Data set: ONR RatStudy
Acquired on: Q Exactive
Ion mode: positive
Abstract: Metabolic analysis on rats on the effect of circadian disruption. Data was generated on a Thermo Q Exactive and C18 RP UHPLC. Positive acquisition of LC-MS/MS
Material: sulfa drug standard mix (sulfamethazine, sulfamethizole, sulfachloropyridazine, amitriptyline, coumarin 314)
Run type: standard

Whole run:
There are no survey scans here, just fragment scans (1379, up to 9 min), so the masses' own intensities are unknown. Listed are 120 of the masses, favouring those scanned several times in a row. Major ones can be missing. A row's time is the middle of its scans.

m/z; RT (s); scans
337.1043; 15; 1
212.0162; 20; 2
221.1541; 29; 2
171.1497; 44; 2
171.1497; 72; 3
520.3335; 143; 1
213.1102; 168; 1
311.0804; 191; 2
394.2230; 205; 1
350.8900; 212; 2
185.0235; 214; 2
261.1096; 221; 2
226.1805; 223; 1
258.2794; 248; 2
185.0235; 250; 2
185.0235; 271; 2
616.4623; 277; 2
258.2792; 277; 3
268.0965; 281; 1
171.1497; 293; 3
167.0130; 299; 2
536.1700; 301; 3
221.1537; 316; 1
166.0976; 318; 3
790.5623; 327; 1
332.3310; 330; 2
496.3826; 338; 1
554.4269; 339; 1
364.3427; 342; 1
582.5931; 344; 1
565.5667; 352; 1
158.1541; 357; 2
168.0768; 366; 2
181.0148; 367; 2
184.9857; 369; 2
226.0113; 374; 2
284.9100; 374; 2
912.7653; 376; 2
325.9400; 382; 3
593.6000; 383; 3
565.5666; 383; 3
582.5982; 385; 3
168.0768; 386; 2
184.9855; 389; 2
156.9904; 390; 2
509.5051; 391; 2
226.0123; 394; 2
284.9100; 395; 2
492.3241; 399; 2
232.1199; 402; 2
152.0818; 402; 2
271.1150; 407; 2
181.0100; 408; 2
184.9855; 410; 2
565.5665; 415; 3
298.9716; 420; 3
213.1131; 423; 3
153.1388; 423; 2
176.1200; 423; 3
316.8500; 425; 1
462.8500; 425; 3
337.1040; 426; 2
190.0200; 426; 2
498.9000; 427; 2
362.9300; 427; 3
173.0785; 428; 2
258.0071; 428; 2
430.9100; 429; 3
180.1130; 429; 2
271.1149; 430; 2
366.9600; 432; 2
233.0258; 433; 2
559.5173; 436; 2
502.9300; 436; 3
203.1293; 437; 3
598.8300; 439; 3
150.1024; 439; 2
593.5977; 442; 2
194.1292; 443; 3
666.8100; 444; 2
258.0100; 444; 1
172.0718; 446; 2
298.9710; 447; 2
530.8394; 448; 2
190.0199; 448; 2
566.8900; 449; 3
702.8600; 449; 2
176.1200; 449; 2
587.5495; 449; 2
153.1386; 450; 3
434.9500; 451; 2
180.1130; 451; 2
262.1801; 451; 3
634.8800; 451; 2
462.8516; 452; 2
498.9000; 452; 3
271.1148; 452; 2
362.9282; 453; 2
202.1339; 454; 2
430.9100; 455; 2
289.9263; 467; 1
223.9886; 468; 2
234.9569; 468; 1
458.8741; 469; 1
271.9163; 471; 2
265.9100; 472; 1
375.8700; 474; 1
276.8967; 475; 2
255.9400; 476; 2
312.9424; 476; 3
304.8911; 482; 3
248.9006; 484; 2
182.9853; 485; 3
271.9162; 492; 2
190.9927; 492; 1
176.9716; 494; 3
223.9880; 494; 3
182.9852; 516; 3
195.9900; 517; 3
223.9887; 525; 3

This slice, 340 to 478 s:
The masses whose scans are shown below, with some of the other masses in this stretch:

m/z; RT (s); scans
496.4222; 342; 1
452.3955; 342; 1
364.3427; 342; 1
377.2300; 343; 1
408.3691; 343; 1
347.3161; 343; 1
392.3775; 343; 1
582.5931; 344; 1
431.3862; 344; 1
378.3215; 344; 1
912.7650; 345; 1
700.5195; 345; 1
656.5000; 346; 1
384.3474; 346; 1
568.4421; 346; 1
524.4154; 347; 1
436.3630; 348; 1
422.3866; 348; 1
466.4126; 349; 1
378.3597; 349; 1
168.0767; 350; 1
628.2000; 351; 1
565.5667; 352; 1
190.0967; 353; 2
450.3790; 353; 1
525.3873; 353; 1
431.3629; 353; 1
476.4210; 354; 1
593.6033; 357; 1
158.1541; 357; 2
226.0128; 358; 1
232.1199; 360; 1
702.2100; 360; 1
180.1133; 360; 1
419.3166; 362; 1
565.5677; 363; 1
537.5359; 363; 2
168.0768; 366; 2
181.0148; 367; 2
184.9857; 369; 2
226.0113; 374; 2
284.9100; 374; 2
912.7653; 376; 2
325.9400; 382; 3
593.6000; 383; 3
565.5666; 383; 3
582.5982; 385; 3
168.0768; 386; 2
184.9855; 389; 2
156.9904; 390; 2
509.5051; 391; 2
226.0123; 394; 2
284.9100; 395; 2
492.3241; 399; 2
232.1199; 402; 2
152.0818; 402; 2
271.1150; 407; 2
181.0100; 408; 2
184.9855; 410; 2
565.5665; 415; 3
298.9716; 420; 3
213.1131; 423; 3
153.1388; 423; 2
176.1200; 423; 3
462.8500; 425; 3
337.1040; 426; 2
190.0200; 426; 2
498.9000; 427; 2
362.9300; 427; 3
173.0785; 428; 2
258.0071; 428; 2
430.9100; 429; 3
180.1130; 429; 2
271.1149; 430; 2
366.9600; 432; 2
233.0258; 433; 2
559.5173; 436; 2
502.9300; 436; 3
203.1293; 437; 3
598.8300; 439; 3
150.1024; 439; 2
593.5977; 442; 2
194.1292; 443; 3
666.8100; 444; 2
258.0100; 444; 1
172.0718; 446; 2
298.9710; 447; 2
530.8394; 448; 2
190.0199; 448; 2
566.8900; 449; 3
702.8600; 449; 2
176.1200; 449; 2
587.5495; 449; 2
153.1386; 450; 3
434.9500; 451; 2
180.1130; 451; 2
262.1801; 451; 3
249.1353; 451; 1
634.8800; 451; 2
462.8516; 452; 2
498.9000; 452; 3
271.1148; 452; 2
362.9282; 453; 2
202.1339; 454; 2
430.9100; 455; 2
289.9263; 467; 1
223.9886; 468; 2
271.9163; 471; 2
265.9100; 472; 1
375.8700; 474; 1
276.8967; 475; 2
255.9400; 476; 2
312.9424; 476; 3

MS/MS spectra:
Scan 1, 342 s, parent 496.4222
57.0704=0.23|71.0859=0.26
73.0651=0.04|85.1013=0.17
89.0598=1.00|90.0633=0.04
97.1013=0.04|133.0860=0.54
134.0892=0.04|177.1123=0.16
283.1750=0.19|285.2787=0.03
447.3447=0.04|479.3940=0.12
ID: [M+NH4]+ of C26H54O7; a weak lead is 3,6,9,12,15,18-Hexaoxadotriacontan-1-ol, CCCCCCCCCCCCCCOCCOCCOCCOCCOCCOCCO or something close to it. (p = 0.59). Likely class: Organooxygen compounds.
Assigned peaks: 57.0704 = C4H9+; 71.0859 = C5H11+; 73.0651 = C4H9O+; 85.1013 = C6H13+; 283.1750 = C12H27O7+; 479.3940 = C26H55O7+ (loss of NH3)

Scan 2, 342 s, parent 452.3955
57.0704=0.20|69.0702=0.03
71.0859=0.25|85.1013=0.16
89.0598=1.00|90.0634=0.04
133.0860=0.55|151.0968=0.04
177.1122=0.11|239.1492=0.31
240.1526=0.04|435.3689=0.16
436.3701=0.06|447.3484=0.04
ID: [M+NH4]+ of C24H50O6; a weak lead is CCCCCCCCCCCCCCOCCOCCOCCOCCOCCO or something close to it. (p = 0.67). Likely class: Organooxygen compounds.
Assigned peaks: 57.0704 = C4H9+; 71.0859 = C5H11+; 85.1013 = C6H13+; 151.0968 = C6H15O4+; 239.1492 = C10H23O6+; 435.3689 = C24H51O6+ (loss of NH3)

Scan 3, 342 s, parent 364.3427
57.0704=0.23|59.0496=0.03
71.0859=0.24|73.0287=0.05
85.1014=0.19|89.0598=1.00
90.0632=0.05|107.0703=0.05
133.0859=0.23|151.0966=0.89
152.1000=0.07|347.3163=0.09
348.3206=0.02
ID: [M+NH4]+ of C20H42O4; probably 2-[2-(2-tetradecoxyethoxy)ethoxy]ethanol, CCCCCCCCCCCCCCOCCOCCOCCO or a near isomer. (p = 0.71).
Assigned peaks: 57.0704 = C4H9+; 71.0859 = C5H11+; 73.0287 = C3H5O2+; 85.1014 = C6H13+; 107.0703 = C4H11O3+; 151.0966 = C6H15O4+; 347.3163 = C20H43O4+ (loss of NH3)

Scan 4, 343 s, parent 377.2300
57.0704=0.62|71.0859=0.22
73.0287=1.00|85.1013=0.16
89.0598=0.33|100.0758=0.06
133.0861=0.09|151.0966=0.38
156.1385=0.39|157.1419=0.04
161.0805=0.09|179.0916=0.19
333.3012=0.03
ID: By mass alone: 89.0598 C4H9O2+, 85.1013 C6H13+, 73.0287 C3H5O2+, 71.0859 C5H11+, 57.0704 C4H9+. Ranked ion formulas (unconfirmed): C17H33N2O7+, score 0.12. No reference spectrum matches.

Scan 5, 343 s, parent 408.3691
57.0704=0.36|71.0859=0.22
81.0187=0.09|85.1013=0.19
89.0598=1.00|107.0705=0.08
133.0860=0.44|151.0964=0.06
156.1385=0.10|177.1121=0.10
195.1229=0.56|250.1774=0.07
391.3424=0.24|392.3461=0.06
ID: [M+NH4]+ of C22H46O5; a weak lead is 2-[2-[2-(2-tetradecoxyethoxy)ethoxy]ethoxy]ethanol, CCCCCCCCCCCCCCOCCOCCOCCOCCO or something close to it. (p = 0.69).
Assigned peaks: 57.0704 = C4H9+; 71.0859 = C5H11+; 85.1013 = C6H13+; 107.0705 = C4H11O3+; 151.0964 = C6H15O4+; 156.1385 = C9H18NO+; 195.1229 = C8H19O5+; 391.3424 = C22H47O5+ (loss of NH3)

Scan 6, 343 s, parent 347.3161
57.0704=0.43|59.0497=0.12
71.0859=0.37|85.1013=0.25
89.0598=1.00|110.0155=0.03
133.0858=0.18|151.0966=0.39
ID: Appears at about the same time as scan 3, and together they fit one molecule, C20H42O4, as [M+NH4]+ there and [M+H]+ here. [M+H]+ of C20H42O4; probably 2-[2-(2-tetradecoxyethoxy)ethoxy]ethanol, CCCCCCCCCCCCCCOCCOCCOCCO or a near isomer. (p = 0.71).
Assigned peaks: 57.0704 = C4H9+; 59.0497 = C3H7O+; 71.0859 = C5H11+; 85.1013 = C6H13+; 151.0966 = C6H15O4+ (loss of C14H28)

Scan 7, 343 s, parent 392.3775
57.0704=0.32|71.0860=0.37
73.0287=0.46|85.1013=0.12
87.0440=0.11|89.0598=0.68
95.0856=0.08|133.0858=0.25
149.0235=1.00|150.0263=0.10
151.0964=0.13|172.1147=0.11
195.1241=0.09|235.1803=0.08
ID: C22H50NO4+; most likely C22H46O4 as [M+NH4]+. No structure assigned. A better scan would help confirm this. (p = 0.87).
Assigned peaks: 57.0704 = C4H9+; 71.0860 = C5H11+; 73.0287 = C3H5O2+; 85.1013 = C6H13+; 87.0440 = C4H7O2+; 95.0856 = C7H11+; 151.0964 = C6H15O4+
Possible structures for C22H46O4 [M+NH4]+ (probability): 2-[2-(2-hexadecoxyethoxy)ethoxy]ethanol, CCCCCCCCCCCCCCCCOCCOCCOCCO (42%); 2-[2-[2-(2-hexyldecoxy)ethoxy]ethoxy]ethanol, CCCCCCCCC(CCCCCC)COCCOCCOCCO (3%); not listed (55%)

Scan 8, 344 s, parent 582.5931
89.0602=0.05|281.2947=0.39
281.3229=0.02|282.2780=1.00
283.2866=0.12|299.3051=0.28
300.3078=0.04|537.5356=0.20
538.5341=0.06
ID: Tentative composition C36H76N3O2+. (p = 0.58).
Assigned peaks: 281.2947 = C18H37N2+; 282.2780 = C18H36NO+; 299.3051 = C18H39N2O+; 537.5356 = C34H69N2O2+ (loss of C2H7N); 538.5341 = C33H68N3O2+ (loss of C3H8)
Possible structures for C36H72N2O2 [M+NH4]+ (probability): N-[2-(hexadecanoylamino)ethyl]octadecanamide, CCCCCCCCCCCCCCCCCC(=O)NCCNC(=O)CCCCCCCCCCCCCCC (16%); not listed (84%)

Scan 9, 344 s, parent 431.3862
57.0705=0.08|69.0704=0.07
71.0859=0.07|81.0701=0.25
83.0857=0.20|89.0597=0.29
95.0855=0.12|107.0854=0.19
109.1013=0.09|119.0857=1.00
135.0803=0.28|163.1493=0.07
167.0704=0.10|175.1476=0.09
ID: C29H51O2+; most likely C29H50O2 as [M+H]+. No structure assigned. A better scan would help confirm this. (p = 0.77).
Assigned peaks: 57.0705 = C4H9+; 69.0704 = C5H9+; 71.0859 = C5H11+; 81.0701 = C6H9+; 83.0857 = C6H11+; 95.0855 = C7H11+; 107.0854 = C8H11+; 109.1013 = C8H13+; 119.0857 = C9H11+; 135.0803 = C9H11O+; 163.1493 = C12H19+; 175.1476 = C13H19+

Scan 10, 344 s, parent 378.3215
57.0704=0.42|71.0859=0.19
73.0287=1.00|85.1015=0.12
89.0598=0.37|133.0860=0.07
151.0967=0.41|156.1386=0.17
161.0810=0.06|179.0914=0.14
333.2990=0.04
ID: C20H44NO5+; most likely C20H40O5 as [M+NH4]+. No structure assigned. (p = 0.97).
Assigned peaks: 57.0704 = C4H9+; 71.0859 = C5H11+; 73.0287 = C3H5O2+; 85.1015 = C6H13+; 151.0967 = C6H15O4+; 156.1386 = C9H18NO+; 161.0810 = C7H13O4+; 179.0914 = C7H15O5+ (loss of C13H29N); 333.2990 = C19H41O4+ (loss of CH3NO)
Possible structures for C20H40O5 [M+NH4]+ (probability): CCCCCCCCCCCCCOCCOCCOCCOC=O (in silico) (17%); not listed (83%)

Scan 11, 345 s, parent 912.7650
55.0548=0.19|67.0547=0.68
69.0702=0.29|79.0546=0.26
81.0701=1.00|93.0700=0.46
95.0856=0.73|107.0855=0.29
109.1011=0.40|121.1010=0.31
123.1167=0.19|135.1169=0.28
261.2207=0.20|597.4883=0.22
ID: Tentative composition C55H103NNaO7+. This ion alone may not settle the call. (p = 0.80).
Assigned peaks: 55.0548 = C4H7+; 67.0547 = C5H7+; 69.0702 = C5H9+; 79.0546 = C6H7+; 81.0701 = C6H9+; 93.0700 = C7H9+; 95.0856 = C7H11+; 107.0855 = C8H11+; 109.1011 = C8H13+; 121.1010 = C9H13+; 123.1167 = C9H15+; 135.1169 = C10H15+; 597.4883 = C37H66NaO4+

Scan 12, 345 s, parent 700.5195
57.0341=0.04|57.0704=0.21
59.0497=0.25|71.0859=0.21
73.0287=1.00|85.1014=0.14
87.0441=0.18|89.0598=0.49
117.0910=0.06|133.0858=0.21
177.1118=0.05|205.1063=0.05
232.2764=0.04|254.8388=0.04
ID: C35H74NO12+; most likely C35H70O12 as [M+NH4]+. No structure assigned. (p = 0.95).
Assigned peaks: 57.0704 = C4H9+; 59.0497 = C3H7O+; 71.0859 = C5H11+; 73.0287 = C3H5O2+; 85.1014 = C6H13+; 87.0441 = C4H7O2+; 89.0598 = C4H9O2+; 117.0910 = C6H13O2+; 133.0858 = C6H13O3+; 177.1118 = C8H17O4+; 205.1063 = C9H17O5+
Possible structures for C35H70O12 [M+NH4]+ (probability): CCCCCCCCCCCCOCCOCCOCCOCCOCCOCCOCCOCCOCCOCCC(=O)OCC (10%); CCCCCCCCCCCCCOCCOCCOCCOCCOCCOCCOCCOCCOCCOCCC(=O)OC (7%); not listed (83%)

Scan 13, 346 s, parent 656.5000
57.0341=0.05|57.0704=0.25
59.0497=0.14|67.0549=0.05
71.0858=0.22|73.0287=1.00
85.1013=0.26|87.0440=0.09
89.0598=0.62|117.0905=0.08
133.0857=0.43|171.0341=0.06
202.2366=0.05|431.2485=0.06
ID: C33H70NO11+; most likely C33H66O11 as [M+NH4]+. No structure assigned. (p = 0.92).
Assigned peaks: 57.0341 = C3H5O+; 57.0704 = C4H9+; 59.0497 = C3H7O+; 67.0549 = C5H7+; 71.0858 = C5H11+; 73.0287 = C3H5O2+; 85.1013 = C6H13+; 87.0440 = C4H7O2+; 89.0598 = C4H9O2+; 117.0905 = C6H13O2+; 133.0857 = C6H13O3+; 431.2485 = C18H39O11+
Possible structures for C33H66O11 [M+NH4]+ (probability): CCCCCCCCCCCCCOCCOCCOCCOCCOCCOCCOCCOCCOCCC(=O)OC (5%); CCCCCCCCCCCCCOCCOCCOCCOCCOCCOCCOCCOCCOCCOC(C)=O (5%); CCCCCCCCCCOCCOCCOCCOCCOCCOCCOCCOCCOCCC(=O)OC(C)(C)C (3%); not listed (87%)

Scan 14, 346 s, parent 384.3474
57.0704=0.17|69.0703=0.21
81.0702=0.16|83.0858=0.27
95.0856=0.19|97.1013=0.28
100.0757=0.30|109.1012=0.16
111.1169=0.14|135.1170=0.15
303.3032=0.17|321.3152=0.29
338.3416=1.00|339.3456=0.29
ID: C23H46NO3+; most likely C23H45NO3 as [M+H]+. No structure assigned. (p = 0.99).
Assigned peaks: 57.0704 = C4H9+; 69.0703 = C5H9+; 81.0702 = C6H9+; 83.0858 = C6H11+; 95.0856 = C7H11+; 97.1013 = C7H13+; 100.0757 = C5H10NO+; 109.1012 = C8H13+; 111.1169 = C8H15+; 135.1170 = C10H15+; 303.3032 = C22H39+; 321.3152 = C22H41O+ (loss of CH5NO2); 338.3416 = C22H44NO+ (loss of CH2O2)

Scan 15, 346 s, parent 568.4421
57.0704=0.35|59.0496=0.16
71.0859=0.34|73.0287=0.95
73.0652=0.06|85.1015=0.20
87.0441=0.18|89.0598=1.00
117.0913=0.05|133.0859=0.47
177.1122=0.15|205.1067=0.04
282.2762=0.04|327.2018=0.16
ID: C29H62NO9+; most likely C29H58O9 as [M+NH4]+. No structure assigned. (p = 0.97). Likely class: Carboxylic acids and derivatives.
Assigned peaks: 57.0704 = C4H9+; 59.0496 = C3H7O+; 71.0859 = C5H11+; 73.0287 = C3H5O2+; 73.0652 = C4H9O+; 85.1015 = C6H13+; 87.0441 = C4H7O2+; 89.0598 = C4H9O2+; 117.0913 = C6H13O2+; 133.0859 = C6H13O3+; 177.1122 = C8H17O4+; 205.1067 = C9H17O5+; 327.2018 = C14H31O8+

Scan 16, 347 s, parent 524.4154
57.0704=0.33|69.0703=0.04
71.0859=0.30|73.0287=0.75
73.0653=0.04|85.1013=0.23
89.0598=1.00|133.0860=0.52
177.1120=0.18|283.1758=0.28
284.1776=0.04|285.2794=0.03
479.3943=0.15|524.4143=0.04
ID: C27H58NO8+; most likely C27H54O8 as [M+NH4]+. No structure assigned. (p = 0.96).
Assigned peaks: 57.0704 = C4H9+; 71.0859 = C5H11+; 73.0287 = C3H5O2+; 85.1013 = C6H13+; 283.1758 = C12H27O7+; 479.3943 = C26H55O7+ (loss of CH3NO); 524.4143 = C27H58NO8+ precursor
Possible structures for C27H54O8 [M+NH4]+ (probability): CCCCCCCCCCCCCCOCCOCCOCCOCCOCCOCCOC=O (in silico) (14%); not listed (86%)

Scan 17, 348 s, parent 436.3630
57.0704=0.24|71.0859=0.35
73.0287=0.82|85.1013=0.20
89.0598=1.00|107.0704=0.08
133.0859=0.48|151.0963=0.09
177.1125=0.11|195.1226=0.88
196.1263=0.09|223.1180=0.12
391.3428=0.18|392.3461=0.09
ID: C23H50NO6+; most likely C23H46O6 as [M+NH4]+. No structure assigned. (p = 0.90). Likely class: Carboxylic acids and derivatives.
Assigned peaks: 57.0704 = C4H9+; 71.0859 = C5H11+; 73.0287 = C3H5O2+; 85.1013 = C6H13+; 107.0704 = C4H11O3+; 151.0963 = C6H15O4+; 195.1226 = C8H19O5+; 223.1180 = C9H19O6+; 391.3428 = C22H47O5+ (loss of CH3NO)
Possible structures for C23H46O6 [M+NH4]+ (probability): CCCCCCCCCCCCCCOCCOCCOCCOCCOC=O (in silico) (21%); not listed (79%)

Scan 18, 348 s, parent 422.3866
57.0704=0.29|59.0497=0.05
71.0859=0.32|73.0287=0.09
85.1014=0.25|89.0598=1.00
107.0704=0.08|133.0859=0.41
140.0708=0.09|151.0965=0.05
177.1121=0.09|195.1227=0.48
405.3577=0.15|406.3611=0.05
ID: C23H52NO5+; most likely C23H48O5 as [M+NH4]+. No structure assigned. A better scan would help confirm this. (p = 0.72).
Assigned peaks: 57.0704 = C4H9+; 59.0497 = C3H7O+; 71.0859 = C5H11+; 73.0287 = C3H5O2+; 85.1014 = C6H13+; 107.0704 = C4H11O3+; 151.0965 = C6H15O4+; 195.1227 = C8H19O5+; 405.3577 = C23H49O5+ (loss of NH3)
Possible structures for C23H48O5 [M+NH4]+ (probability): 2-[2-[2-(2-pentadecoxyethoxy)ethoxy]ethoxy]ethanol, CCCCCCCCCCCCCCCOCCOCCOCCOCCO (34%); not listed (66%)

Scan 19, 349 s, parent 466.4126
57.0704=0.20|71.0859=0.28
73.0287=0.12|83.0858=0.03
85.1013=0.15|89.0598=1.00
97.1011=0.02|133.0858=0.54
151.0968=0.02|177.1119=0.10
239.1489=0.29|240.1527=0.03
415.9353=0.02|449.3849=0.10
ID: [M+NH4]+ of C25H52O6; a weak lead is CCCCCCCCCCCCCCCOCCOCCOCCOCCOCCO or something close to it. (p = 0.58).
Assigned peaks: 57.0704 = C4H9+; 71.0859 = C5H11+; 73.0287 = C3H5O2+; 85.1013 = C6H13+; 239.1489 = C10H23O6+; 449.3849 = C25H53O6+ (loss of NH3)

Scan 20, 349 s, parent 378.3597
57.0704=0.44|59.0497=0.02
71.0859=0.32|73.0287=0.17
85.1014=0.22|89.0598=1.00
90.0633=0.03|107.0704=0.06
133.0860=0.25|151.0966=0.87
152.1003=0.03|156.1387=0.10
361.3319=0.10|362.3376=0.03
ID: [M+NH4]+ of C21H44O4; probably 2-[2-(2-pentadecoxyethoxy)ethoxy]ethanol, CCCCCCCCCCCCCCCOCCOCCOCCO or a near isomer. (p = 0.70).
Assigned peaks: 57.0704 = C4H9+; 71.0859 = C5H11+; 73.0287 = C3H5O2+; 85.1014 = C6H13+; 107.0704 = C4H11O3+; 151.0966 = C6H15O4+; 156.1387 = C9H18NO+; 361.3319 = C21H45O4+ (loss of NH3)

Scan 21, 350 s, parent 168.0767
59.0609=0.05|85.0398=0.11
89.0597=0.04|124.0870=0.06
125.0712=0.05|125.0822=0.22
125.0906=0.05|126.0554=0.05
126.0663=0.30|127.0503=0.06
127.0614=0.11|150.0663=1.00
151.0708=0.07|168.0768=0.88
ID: C7H10N3O2+; most likely C7H9N3O2 as [M+H]+. No structure assigned. (p = 0.96).
Assigned peaks: 59.0609 = C2H7N2+ (loss of C5H3NO2); 85.0398 = C3H5N2O+ (loss of C4H5NO); 124.0870 = C6H10N3+ (loss of CO2); 125.0712 = C6H9N2O+ (loss of HNCO); 126.0554 = C6H8NO2+ (loss of CH2N2); 126.0663 = C5H8N3O+ (loss of C2H2O); 127.0503 = C5H7N2O2+ (loss of C2H3N); 150.0663 = C7H8N3O+ (loss of H2O); 168.0768 = C7H10N3O2+ precursor
Possible structures for C7H9N3O2 [M+H]+ (probability): N-(6-methoxypyrimidin-4-yl)acetamide, COc1cc(NC(C)=O)ncn1 (6%); CC(=O)c1c(N)nc(C)[nH]c1=O (in silico) (4%); N-(2-methyl-6-oxo-1H-pyrimidin-4-yl)acetamide, CC(=O)Nc1cc(=O)[nH]c(C)n1 (in silico) (3%); not listed (87%)

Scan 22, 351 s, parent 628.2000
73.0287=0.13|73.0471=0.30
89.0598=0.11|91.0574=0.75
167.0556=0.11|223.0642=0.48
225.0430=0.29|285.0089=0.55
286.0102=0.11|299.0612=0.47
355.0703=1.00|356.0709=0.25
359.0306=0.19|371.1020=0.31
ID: Likely siloxane background ion. (p = 0.95)

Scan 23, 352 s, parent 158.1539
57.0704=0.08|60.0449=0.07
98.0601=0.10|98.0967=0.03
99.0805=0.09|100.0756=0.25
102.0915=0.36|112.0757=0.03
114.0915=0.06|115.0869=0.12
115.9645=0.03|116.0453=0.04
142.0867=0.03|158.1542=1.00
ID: C9H20NO+; most likely C9H19NO as [M+H]+. No structure assigned. (p = 0.89).
Assigned peaks: 57.0704 = C4H9+ (loss of C5H11NO); 60.0449 = C2H6NO+ (loss of C7H14); 98.0967 = C6H12N+ (loss of C3H8O); 99.0805 = C6H11O+ (loss of C3H9N); 100.0756 = C5H10NO+ (loss of C4H10); 102.0915 = C5H12NO+ (loss of C4H8); 114.0915 = C6H12NO+ (loss of C3H8); 158.1542 = C9H20NO+ precursor
Possible structures for C9H19NO [M+H]+ (probability): N,N-dibutylformamide, CCCCN(C=O)CCCC (8%); N-heptylacetamide, CCCCCCCNC(C)=O (5%); 3-methyl-N-propylpentanamide, CCCNC(=O)CC(C)CC (5%); not listed (82%)

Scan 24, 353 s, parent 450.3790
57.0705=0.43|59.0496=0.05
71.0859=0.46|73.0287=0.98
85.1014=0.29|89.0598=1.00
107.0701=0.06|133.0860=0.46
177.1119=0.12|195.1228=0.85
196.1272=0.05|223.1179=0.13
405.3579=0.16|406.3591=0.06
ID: C24H52NO6+; most likely C24H48O6 as [M+NH4]+. No structure assigned. (p = 0.98).
Assigned peaks: 57.0705 = C4H9+; 59.0496 = C3H7O+; 71.0859 = C5H11+; 73.0287 = C3H5O2+; 85.1014 = C6H13+; 107.0701 = C4H11O3+; 195.1228 = C8H19O5+; 223.1179 = C9H19O6+; 405.3579 = C23H49O5+ (loss of CH3NO)
Possible structures for C24H48O6 [M+NH4]+ (probability): CCCCCCCCCCCCCCCOCCOCCOCCOCCOC=O (in silico) (20%); not listed (80%)

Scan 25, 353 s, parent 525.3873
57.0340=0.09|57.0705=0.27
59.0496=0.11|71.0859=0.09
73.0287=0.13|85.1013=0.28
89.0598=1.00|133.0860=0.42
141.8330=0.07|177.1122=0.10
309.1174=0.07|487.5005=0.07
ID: By mass alone: 89.0598 C4H9O2+, 85.1013 C6H13+, 73.0287 C3H5O2+, 71.0859 C5H11+, 59.0496 C3H7O+, 57.0705 C4H9+, 57.0340 C3H5O+. Ranked ion formulas (unconfirmed): C29H53N2O6+, score 0.08. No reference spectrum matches.

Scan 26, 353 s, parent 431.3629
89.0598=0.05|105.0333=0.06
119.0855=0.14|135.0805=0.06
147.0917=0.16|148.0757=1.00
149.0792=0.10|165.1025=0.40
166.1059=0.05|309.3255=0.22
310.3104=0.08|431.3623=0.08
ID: C27H47N2O2+; most likely C27H46N2O2 as [M+H]+. No structure assigned. (p = 0.99).
Assigned peaks: 105.0333 = C7H5O+; 119.0855 = C9H11+; 135.0805 = C9H11O+; 147.0917 = C9H11N2+; 148.0757 = C9H10NO+; 165.1025 = C9H13N2O+; 309.3255 = C20H41N2+ (loss of C7H6O2); 310.3104 = C20H40NO+ (loss of C7H7NO); 431.3623 = C27H47N2O2+ precursor
Possible structures for C27H46N2O2 [M+H]+ (probability): CCCCCCCCCCCCCCCCCC(=O)NCCNC(=O)c1ccccc1 (in silico) (22%); not listed (78%)

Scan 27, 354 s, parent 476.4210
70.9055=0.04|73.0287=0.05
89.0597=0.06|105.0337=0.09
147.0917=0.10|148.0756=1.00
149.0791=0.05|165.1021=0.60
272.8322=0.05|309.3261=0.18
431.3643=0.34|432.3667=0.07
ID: C29H54N3O2+; most likely C29H50N2O2 as [M+NH4]+. No structure assigned. (p = 0.80).
Assigned peaks: 73.0287 = C3H5O2+; 105.0337 = C7H5O+; 147.0917 = C9H11N2+; 148.0756 = C9H10NO+; 165.1021 = C9H13N2O+; 309.3261 = C20H41N2+ (loss of C9H13NO2); 431.3643 = C27H47N2O2+ (loss of C2H7N)
Possible structures for C29H50N2O2 [M+NH4]+ (probability): CCCCCCCCCCCCCCCCCCCC(=O)NCCNC(=O)c1ccccc1 (in silico) (22%); not listed (78%)

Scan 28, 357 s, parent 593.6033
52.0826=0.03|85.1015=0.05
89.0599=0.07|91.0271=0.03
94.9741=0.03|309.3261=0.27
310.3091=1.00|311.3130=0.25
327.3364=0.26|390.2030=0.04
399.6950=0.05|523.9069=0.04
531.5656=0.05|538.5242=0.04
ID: [M+H]+ of C38H76N2O2; probably CCCCCCCCCCCCCCCCCC(=O)NCCNC(=O)CCCCCCCCCCCCCCCCC or a near isomer. (p = 0.74). Likely class: Fatty Acyls.
Assigned peaks: 85.1015 = C6H13+; 309.3261 = C20H41N2+; 310.3091 = C20H40NO+; 327.3364 = C20H43N2O+; 531.5656 = C36H71N2+ (loss of C2H6O2)

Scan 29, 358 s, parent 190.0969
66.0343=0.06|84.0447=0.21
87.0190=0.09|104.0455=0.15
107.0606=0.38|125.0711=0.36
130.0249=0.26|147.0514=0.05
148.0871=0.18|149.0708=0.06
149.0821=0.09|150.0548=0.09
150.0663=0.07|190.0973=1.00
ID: Tentative composition C10H12N3O+. A better scan would help confirm this. (p = 0.58).
Assigned peaks: 66.0343 = C4H4N+ (loss of C6H8N2O); 84.0447 = C4H6NO+ (loss of C6H6N2); 107.0606 = C6H7N2+ (loss of C4H5NO); 125.0711 = C6H9N2O+ (loss of C4H3N); 148.0871 = C8H10N3+ (loss of C2H2O); 149.0708 = C8H9N2O+ (loss of C2H3N); 150.0663 = C7H8N3O+ (loss of C3H4); 190.0973 = C10H12N3O+ precursor
Possible structures for C10H11N3O [M+H]+ (probability): Cc1cc(C)n2c(=O)cc(C)nc2n1 (in silico) (12%); not listed (88%)

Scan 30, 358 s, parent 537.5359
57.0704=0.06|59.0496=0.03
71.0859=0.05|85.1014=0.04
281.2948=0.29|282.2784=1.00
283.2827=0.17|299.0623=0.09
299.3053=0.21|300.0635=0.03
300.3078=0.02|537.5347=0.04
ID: [M+H]+ of C34H68N2O2; probably N-[2-(hexadecanoylamino)ethyl]hexadecanamide, CCCCCCCCCCCCCCCC(=O)NCCNC(=O)CCCCCCCCCCCCCCC or a near isomer. (p = 0.72). Likely class: Fatty Acyls.
Assigned peaks: 57.0704 = C4H9+; 71.0859 = C5H11+; 281.2948 = C18H37N2+; 282.2784 = C18H36NO+; 299.3053 = C18H39N2O+; 537.5347 = C34H69N2O2+ precursor

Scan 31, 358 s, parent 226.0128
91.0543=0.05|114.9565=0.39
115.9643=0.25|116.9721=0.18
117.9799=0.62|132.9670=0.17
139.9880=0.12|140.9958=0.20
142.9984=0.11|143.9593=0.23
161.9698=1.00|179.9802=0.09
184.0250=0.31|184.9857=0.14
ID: Likely inorganic or metal-containing ion. (p = 0.80)

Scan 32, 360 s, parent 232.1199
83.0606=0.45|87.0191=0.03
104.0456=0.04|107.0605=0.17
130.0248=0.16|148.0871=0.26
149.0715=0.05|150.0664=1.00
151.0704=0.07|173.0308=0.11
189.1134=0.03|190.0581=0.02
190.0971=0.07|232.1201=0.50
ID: C11H14N5O+; most likely C11H13N5O as [M+H]+. No structure assigned. (p = 0.84).
Assigned peaks: 83.0606 = C4H7N2+ (loss of C7H7N3O); 107.0605 = C6H7N2+ (loss of C5H7N3O); 148.0871 = C8H10N3+ (loss of C3H4N2O); 149.0715 = C8H9N2O+ (loss of C3H5N3); 150.0664 = C7H8N3O+ (loss of C4H6N2); 190.0971 = C10H12N3O+ (loss of CH2N2); 232.1201 = C11H14N5O+ precursor

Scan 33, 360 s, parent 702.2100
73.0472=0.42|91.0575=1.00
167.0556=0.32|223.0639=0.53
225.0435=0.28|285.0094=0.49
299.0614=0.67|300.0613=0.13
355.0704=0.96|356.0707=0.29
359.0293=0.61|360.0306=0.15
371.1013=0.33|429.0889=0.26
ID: Likely siloxane background ion. (p = 0.95)

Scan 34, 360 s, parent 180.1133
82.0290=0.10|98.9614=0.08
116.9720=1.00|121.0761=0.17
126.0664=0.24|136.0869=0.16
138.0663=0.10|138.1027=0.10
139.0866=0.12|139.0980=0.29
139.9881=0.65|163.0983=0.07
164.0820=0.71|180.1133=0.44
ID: Tentative composition C9H14N3O+. (p = 0.81).
Assigned peaks: 82.0290 = C4H4NO+ (loss of C5H10N2); 121.0761 = C7H9N2+ (loss of C2H5NO); 126.0664 = C5H8N3O+ (loss of C4H6); 136.0869 = C7H10N3+ (loss of C2H4O); 138.0663 = C6H8N3O+ (loss of C3H6); 138.1027 = C7H12N3+ (loss of C2H2O); 139.0866 = C7H11N2O+ (loss of C2H3N); 164.0820 = C8H10N3O+ (loss of CH4); 180.1133 = C9H14N3O+ precursor

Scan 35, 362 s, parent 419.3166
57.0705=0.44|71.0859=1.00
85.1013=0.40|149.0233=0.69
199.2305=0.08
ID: C26H43O4+; most likely C26H42O4 as [M+H]+. No structure assigned. (p = 0.98).
Assigned peaks: 57.0705 = C4H9+; 71.0859 = C5H11+; 85.1013 = C6H13+; 149.0233 = C8H5O3+

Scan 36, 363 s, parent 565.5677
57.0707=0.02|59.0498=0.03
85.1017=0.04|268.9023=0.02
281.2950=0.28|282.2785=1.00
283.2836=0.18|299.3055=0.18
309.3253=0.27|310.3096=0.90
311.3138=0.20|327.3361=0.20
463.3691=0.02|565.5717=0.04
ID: [M+H]+ of C36H72N2O2; probably N-[2-(hexadecanoylamino)ethyl]octadecanamide, CCCCCCCCCCCCCCCCCC(=O)NCCNC(=O)CCCCCCCCCCCCCCC or a near isomer. (p = 0.73).
Assigned peaks: 281.2950 = C18H37N2+; 282.2785 = C18H36NO+; 299.3055 = C18H39N2O+; 309.3253 = C20H41N2+; 310.3096 = C20H40NO+; 327.3361 = C20H43N2O+; 565.5717 = C36H73N2O2+ precursor

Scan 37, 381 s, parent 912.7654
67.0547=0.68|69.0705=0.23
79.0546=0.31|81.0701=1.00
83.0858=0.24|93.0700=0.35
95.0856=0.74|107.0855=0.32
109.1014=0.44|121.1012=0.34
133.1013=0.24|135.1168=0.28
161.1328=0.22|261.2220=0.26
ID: By mass alone: 161.1328 C12H17+, 133.1013 C10H13+, 109.1014 C8H13+, 93.0700 C7H9+, 83.0858 C6H11+, 81.0701 C6H9+, 79.0546 C6H7+, 69.0705 C5H9+, 67.0547 C5H7+. No formula scored well. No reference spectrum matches.

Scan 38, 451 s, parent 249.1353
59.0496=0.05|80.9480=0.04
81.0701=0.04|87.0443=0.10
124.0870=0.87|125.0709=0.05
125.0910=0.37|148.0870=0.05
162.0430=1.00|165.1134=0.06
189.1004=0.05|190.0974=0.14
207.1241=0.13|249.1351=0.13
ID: Neutral losses: C2H2O to 207.1241. By mass alone: 87.0443 C4H7O2+. No formula scored well. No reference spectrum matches.

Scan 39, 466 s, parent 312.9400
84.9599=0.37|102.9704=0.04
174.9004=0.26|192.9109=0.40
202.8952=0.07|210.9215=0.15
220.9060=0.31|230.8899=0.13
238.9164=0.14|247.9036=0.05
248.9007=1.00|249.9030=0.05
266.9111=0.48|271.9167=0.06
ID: Likely inorganic or metal-containing ion. (p = 0.80)

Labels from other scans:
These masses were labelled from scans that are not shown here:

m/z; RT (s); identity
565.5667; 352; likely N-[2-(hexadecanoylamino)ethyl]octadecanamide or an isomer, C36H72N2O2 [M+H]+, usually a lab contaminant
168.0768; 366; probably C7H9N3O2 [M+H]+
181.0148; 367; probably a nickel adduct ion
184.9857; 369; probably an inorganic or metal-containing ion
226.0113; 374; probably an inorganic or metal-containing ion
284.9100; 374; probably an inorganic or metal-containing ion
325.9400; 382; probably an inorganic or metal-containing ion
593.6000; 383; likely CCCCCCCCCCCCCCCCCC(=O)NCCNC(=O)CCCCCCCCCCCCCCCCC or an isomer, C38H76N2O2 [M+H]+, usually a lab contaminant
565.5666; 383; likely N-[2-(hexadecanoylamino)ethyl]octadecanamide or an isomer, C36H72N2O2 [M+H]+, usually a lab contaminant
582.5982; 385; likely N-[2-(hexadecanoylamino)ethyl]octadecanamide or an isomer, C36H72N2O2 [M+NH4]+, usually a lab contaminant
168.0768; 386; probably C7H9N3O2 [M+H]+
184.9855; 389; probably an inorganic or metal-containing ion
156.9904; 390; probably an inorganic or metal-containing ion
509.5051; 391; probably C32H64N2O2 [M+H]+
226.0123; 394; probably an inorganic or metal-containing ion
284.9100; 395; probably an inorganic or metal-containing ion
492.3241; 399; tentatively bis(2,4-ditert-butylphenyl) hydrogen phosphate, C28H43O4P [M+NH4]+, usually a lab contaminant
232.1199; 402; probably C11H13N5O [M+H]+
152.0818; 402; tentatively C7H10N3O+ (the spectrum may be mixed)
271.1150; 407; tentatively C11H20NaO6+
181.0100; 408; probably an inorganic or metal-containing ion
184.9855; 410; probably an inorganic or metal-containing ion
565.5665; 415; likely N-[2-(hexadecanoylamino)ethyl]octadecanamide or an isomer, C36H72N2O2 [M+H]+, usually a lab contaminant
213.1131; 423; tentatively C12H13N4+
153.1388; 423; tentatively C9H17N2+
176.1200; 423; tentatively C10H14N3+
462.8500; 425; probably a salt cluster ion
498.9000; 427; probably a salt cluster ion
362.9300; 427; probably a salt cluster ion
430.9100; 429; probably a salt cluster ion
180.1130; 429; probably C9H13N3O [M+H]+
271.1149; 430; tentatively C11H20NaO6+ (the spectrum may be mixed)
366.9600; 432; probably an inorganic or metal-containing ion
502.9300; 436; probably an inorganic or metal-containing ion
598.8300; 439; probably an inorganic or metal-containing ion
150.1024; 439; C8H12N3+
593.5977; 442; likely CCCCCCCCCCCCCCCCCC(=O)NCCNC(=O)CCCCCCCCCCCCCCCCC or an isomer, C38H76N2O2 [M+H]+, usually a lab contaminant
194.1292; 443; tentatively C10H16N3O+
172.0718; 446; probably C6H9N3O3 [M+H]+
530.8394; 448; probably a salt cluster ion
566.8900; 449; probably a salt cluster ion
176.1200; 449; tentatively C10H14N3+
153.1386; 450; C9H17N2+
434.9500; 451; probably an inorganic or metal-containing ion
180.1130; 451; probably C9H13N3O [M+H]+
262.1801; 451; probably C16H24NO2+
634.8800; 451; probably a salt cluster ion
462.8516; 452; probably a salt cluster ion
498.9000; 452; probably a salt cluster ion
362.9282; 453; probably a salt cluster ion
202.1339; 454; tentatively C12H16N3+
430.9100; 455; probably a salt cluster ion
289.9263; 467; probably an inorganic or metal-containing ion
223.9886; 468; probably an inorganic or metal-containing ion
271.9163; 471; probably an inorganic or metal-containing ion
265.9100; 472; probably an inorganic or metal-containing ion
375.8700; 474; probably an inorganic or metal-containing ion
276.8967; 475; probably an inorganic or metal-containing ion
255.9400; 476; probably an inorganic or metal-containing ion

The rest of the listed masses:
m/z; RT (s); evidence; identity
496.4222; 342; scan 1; tentatively 3,6,9,12,15,18-Hexaoxadotriacontan-1-ol or an isomer, C26H54O7 [M+NH4]+, usually a lab contaminant
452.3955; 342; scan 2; tentatively CCCCCCCCCCCCCCOCCOCCOCCOCCOCCO or an isomer, C24H50O6 [M+NH4]+, usually a lab contaminant
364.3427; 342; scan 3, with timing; probably [M+NH4]+ of the molecule that gives 347.3161 (likely 2-[2-(2-tetradecoxyethoxy)ethoxy]ethanol or an isomer), usually a lab contaminant
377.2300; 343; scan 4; unknown
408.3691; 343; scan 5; tentatively 2-[2-[2-(2-tetradecoxyethoxy)ethoxy]ethoxy]ethanol or an isomer, C22H46O5 [M+NH4]+, usually a lab contaminant
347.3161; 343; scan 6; likely 2-[2-(2-tetradecoxyethoxy)ethoxy]ethanol or an isomer, C20H42O4 [M+H]+, usually a lab contaminant
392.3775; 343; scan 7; probably C22H46O4 [M+NH4]+
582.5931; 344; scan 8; tentatively C36H76N3O2+
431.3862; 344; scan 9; probably C29H50O2 [M+H]+
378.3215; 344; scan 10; probably C20H40O5 [M+NH4]+, in a PEG-type series, so probably a contaminant
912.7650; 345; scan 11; tentatively C55H103NNaO7+
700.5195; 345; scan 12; probably C35H70O12 [M+NH4]+
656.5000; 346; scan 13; probably C33H66O11 [M+NH4]+
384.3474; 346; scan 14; probably C23H45NO3 [M+H]+
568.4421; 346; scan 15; probably C29H58O9 [M+NH4]+
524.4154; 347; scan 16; probably C27H54O8 [M+NH4]+
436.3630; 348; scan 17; probably C23H46O6 [M+NH4]+
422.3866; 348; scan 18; probably C23H48O5 [M+NH4]+
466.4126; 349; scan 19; tentatively CCCCCCCCCCCCCCCOCCOCCOCCOCCOCCO or an isomer, C25H52O6 [M+NH4]+, usually a lab contaminant
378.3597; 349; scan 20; likely 2-[2-(2-pentadecoxyethoxy)ethoxy]ethanol or an isomer, C21H44O4 [M+NH4]+, usually a lab contaminant
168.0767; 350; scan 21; probably C7H9N3O2 [M+H]+
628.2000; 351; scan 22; probably a siloxane background ion
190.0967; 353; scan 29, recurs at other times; tentatively C10H12N3O+ (perhaps background, or a peak's tail)
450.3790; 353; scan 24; probably C24H48O6 [M+NH4]+
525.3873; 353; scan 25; unknown
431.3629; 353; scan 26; probably C27H46N2O2 [M+H]+
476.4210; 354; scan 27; probably C29H50N2O2 [M+NH4]+
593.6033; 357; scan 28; likely CCCCCCCCCCCCCCCCCC(=O)NCCNC(=O)CCCCCCCCCCCCCCCCC or an isomer, C38H76N2O2 [M+H]+, usually a lab contaminant
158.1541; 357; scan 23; probably C9H19NO [M+H]+
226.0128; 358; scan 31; probably an inorganic or metal-containing ion
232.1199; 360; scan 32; probably C11H13N5O [M+H]+
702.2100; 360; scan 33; probably a siloxane background ion
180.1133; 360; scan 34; tentatively C9H14N3O+
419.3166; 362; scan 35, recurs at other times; probably C26H42O4 [M+H]+ (perhaps background, or a peak's tail)
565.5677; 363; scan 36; likely N-[2-(hexadecanoylamino)ethyl]octadecanamide or an isomer, C36H72N2O2 [M+H]+, usually a lab contaminant
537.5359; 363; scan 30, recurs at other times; likely N-[2-(hexadecanoylamino)ethyl]hexadecanamide or an isomer, C34H68N2O2 [M+H]+, usually a lab contaminant (perhaps background, or a peak's tail)
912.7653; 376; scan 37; unknown
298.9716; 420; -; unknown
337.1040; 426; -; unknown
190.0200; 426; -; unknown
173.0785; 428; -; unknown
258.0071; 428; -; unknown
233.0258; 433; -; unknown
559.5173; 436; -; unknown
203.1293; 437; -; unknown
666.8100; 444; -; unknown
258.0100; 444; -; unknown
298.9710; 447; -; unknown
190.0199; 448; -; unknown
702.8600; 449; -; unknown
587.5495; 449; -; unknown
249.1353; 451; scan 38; unknown
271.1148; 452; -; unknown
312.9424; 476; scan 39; probably an inorganic or metal-containing ion

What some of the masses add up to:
- At 343 s, 2 masses probably come from one molecule, likely 2-[2-(2-tetradecoxyethoxy)ethoxy]ethanol or an isomer (C20H42O4), usually a lab contaminant: 347.3161 [M+H]+ and 364.3427 [M+NH4]+.